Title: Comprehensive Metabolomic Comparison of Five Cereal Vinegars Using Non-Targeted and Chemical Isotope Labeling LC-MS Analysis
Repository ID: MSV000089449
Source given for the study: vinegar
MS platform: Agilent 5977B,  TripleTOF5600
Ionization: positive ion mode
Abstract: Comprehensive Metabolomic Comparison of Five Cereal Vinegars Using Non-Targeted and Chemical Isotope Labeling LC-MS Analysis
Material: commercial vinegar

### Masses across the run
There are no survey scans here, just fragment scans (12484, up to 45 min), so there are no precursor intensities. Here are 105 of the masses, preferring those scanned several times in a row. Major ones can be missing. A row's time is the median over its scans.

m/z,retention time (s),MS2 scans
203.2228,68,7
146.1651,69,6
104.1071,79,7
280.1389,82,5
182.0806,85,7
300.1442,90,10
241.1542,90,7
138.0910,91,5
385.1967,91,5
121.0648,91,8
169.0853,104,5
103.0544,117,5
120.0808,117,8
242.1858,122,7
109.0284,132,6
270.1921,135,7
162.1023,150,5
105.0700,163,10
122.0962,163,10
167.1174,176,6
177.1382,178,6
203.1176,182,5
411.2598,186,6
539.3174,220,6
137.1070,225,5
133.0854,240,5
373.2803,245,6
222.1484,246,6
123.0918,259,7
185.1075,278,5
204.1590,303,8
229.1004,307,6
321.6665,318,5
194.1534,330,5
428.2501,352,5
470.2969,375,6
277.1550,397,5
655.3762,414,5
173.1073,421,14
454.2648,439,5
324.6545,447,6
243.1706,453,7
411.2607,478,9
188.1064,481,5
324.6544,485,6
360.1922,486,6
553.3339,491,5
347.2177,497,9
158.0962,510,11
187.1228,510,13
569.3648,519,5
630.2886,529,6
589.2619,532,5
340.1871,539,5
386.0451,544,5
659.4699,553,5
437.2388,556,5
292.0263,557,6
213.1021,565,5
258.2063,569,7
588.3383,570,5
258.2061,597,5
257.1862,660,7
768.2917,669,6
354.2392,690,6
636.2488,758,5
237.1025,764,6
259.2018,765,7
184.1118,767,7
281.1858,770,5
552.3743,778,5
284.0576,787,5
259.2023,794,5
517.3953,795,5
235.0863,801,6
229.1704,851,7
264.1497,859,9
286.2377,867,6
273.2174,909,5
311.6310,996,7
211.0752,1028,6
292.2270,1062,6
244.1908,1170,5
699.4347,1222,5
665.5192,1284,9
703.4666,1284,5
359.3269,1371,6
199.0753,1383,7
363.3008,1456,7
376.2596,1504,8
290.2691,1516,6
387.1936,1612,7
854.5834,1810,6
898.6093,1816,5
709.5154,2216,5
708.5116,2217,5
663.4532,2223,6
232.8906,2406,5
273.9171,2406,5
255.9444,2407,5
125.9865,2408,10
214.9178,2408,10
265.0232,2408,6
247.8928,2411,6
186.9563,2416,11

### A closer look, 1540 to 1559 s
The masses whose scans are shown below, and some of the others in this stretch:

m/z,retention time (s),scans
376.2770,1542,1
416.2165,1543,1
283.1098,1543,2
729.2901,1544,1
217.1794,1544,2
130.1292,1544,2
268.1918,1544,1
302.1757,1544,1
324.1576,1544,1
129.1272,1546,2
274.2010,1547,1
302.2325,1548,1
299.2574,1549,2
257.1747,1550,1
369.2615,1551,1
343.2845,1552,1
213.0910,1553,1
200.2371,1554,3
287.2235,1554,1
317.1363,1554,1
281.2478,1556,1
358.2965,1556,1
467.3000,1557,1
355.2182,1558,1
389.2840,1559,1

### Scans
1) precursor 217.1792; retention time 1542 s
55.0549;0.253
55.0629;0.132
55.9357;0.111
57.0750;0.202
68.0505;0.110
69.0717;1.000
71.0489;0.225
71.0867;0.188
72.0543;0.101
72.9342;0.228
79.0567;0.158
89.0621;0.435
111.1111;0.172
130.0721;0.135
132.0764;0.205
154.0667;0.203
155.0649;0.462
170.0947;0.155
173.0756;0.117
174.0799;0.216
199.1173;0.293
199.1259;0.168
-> Ion formula probably C12H25O3+. Much of the strong signal is not assigned to this ion.

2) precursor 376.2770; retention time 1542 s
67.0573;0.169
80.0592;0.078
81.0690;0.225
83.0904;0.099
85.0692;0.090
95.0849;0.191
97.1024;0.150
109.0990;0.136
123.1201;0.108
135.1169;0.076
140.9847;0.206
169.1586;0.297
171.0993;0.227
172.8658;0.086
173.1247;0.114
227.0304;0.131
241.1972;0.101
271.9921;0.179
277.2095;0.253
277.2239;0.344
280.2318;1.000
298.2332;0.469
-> Fragments with one fitting formula: 135.1169 C10H15+, 97.1024 C7H13+. Formula: undetermined. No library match.

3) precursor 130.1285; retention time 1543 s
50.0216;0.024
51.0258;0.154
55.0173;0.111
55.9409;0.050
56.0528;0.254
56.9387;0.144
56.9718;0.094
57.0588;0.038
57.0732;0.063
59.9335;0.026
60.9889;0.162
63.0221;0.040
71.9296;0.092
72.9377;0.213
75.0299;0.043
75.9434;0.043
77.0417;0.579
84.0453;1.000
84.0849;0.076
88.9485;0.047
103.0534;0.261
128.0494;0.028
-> Formula: undetermined. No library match.

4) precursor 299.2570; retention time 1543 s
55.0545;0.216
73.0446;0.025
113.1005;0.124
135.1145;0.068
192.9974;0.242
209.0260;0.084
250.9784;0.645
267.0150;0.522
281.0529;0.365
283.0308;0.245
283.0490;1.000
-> Ion formula probably C18H35O3+. This scan alone may not settle the call. Much of the strong signal is not assigned to this ion.

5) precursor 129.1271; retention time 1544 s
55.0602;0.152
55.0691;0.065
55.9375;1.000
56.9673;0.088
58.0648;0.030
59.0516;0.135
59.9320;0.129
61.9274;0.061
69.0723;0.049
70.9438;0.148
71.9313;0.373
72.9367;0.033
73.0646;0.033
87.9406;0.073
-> Likely formula C8H16O ([M+H]+, ion C8H17O+). Much of the strong signal is not assigned to this ion.

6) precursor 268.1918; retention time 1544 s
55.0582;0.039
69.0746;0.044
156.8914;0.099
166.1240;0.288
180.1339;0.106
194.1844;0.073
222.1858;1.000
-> Ion formula probably C15H26NO3+. Confidence 0.77.
Peak formulas, by exact mass:
- 222.1858 C14H24NO+ loss of CH2O2

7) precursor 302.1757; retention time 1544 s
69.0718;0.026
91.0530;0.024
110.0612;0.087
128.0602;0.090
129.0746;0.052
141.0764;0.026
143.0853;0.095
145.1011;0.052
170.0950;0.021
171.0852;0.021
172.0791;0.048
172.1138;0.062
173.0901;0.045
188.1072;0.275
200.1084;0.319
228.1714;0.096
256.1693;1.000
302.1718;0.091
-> Likely formula C18H23NO3 ([M+H]+, ion C18H24NO3+). Confidence 0.93. Likely class: Carboxylic acids and derivatives.
Peak formulas, by exact mass:
- 110.0612 C6H8NO+
- 143.0853 C11H11+
- 145.1011 C11H13+
- 188.1072 C12H14NO+
- 200.1084 C13H14NO+
- 256.1693 C17H22NO+ loss of CH2O2
- 302.1718 precursor

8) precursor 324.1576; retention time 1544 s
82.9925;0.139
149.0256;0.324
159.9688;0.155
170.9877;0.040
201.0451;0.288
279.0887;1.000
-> The ion is C18H23NNaO3+. This ion alone may not settle the call.

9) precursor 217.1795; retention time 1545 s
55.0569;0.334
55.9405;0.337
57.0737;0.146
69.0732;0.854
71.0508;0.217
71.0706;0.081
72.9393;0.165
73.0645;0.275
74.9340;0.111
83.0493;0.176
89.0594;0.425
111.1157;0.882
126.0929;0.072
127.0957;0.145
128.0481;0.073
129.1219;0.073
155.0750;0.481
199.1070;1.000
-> Ion formula probably C12H25O3+.

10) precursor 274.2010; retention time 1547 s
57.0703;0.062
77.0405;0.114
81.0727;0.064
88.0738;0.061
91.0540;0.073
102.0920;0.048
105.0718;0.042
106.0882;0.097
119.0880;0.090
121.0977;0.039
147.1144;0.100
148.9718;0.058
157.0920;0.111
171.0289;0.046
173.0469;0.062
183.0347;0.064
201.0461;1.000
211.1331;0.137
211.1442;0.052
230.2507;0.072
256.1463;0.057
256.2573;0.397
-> Ion formula probably C14H28NO4+. This ion alone may not settle the call.

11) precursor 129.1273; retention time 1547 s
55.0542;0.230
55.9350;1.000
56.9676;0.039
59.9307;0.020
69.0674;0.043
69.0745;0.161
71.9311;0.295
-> Likely formula C8H16O ([M+H]+, ion C8H17O+). Much of the strong signal is not assigned to this ion.

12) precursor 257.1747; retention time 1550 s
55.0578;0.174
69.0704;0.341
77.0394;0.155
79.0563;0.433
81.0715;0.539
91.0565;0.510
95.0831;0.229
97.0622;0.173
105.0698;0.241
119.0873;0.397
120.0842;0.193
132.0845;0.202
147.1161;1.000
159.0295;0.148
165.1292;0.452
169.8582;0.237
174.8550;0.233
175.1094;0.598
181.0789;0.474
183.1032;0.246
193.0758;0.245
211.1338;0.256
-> Likely formula C14H24O4 ([M+H]+, ion C14H25O4+). Much of the strong signal is not assigned to this ion.

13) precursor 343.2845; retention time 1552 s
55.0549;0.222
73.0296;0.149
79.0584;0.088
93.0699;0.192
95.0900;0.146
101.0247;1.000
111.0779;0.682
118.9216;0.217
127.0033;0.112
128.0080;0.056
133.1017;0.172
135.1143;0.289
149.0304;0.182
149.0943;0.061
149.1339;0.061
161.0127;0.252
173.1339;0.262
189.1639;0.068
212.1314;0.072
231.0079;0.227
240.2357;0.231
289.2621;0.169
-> Fragments with one fitting formula: 133.1017 C10H13+, 127.0033 C5H3O4+, 93.0699 C7H9+, 73.0296 C3H5O2+, 55.0549 C4H7+. Formula: undetermined. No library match.

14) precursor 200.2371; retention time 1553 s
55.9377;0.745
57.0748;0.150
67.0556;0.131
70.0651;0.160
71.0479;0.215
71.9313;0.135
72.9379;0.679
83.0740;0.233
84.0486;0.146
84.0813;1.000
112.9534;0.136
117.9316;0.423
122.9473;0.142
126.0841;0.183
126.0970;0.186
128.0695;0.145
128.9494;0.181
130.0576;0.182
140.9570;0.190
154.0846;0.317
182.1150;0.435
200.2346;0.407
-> Ion formula probably C13H30N+. Much of the strong signal is not assigned to this ion.

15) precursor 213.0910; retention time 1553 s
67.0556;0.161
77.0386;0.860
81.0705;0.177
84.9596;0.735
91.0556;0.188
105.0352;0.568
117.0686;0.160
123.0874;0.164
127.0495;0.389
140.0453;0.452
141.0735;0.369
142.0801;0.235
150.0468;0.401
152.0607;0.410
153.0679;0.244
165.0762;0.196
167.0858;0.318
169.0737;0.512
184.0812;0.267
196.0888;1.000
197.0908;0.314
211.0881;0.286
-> The ion is C14H13O2+.

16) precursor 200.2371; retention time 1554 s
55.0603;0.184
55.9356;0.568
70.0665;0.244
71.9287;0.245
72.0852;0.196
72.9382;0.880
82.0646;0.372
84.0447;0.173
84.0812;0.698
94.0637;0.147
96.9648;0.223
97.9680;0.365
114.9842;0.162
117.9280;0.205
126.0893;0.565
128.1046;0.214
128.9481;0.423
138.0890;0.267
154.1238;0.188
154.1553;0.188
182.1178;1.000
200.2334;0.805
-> Formula: undetermined. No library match.

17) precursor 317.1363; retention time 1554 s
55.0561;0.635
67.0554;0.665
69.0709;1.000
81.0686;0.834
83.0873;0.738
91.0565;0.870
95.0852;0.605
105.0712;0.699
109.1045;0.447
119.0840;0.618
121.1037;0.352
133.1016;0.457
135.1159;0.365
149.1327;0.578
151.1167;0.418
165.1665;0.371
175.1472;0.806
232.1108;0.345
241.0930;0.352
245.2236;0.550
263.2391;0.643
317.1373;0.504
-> Ion formula probably C16H22NaO5+.

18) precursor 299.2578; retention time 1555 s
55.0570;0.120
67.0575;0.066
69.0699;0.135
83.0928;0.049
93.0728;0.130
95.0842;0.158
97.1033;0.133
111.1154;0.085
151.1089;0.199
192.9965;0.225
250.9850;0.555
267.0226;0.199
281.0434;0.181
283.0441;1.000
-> Likely formula C18H34O3 ([M+H]+, ion C18H35O3+). Much of the strong signal is not assigned to this ion.

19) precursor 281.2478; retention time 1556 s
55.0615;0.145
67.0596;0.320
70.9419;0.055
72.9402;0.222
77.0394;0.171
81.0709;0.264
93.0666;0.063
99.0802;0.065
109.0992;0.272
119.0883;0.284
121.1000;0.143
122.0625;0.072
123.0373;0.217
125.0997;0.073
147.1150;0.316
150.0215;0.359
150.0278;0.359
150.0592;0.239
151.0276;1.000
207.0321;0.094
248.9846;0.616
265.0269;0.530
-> Ion formula probably C18H33O2+. This ion alone may not settle the call. Much of the strong signal is not assigned to this ion.

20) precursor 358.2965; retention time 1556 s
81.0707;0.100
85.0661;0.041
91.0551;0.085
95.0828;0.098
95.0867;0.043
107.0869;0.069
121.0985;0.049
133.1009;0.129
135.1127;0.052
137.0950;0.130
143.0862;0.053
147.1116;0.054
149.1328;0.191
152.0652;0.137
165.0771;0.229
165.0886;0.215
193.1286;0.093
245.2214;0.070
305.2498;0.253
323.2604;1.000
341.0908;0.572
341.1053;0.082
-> Losses from the precursor: H2O + NH3 to 323.2604. Fragments with one fitting formula: 149.1328 C11H17+, 143.0862 C11H11+, 133.1009 C10H13+, 91.0551 C7H7+, 81.0707 C6H9+. Formula: undetermined. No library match.

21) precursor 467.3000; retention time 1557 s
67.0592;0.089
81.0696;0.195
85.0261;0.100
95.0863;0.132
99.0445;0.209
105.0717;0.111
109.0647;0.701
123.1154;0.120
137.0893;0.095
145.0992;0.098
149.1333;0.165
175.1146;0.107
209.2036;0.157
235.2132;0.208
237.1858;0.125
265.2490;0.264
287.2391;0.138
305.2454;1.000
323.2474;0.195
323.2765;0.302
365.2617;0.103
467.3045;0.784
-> Ion formula probably C26H43O7+. Confidence 0.80.
Peak formulas, by exact mass:
- 81.0696 C6H9+
- 95.0863 C7H11+
- 99.0445 C5H7O2+
- 109.0647 C7H9O+
- 149.1333 C11H17+
- 237.1858 C15H25O2+
- 287.2391 C20H31O+
- 305.2454 C20H33O2+
- 467.3045 precursor

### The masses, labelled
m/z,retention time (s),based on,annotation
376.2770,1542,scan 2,not assigned
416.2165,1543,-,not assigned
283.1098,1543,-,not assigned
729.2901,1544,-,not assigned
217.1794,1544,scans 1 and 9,tentatively C12H25O3+ (the spectrum may be mixed)
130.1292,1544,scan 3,not assigned
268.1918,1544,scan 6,tentatively C15H26NO3+
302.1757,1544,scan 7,probably C18H23NO3 [M+H]+
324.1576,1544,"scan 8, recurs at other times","probably C18H23NNaO3+ (perhaps background, or a peak's tail)"
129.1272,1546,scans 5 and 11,probably C8H16O [M+H]+ (the spectrum may be mixed)
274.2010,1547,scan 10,tentatively C14H28NO4+
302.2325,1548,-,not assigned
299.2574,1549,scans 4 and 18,probably C18H34O3 [M+H]+ (the spectrum may be mixed)
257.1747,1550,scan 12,probably C14H24O4 [M+H]+ (the spectrum may be mixed)
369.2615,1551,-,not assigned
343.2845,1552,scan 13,not assigned
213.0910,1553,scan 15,probably C14H13O2+
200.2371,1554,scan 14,tentatively C13H30N+ (the spectrum may be mixed)
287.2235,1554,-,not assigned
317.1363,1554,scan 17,tentatively C16H22NaO5+
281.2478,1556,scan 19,tentatively C18H33O2+ (the spectrum may be mixed)
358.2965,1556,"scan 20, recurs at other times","not assigned (perhaps background, or a peak's tail)"
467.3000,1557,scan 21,tentatively C26H43O7+
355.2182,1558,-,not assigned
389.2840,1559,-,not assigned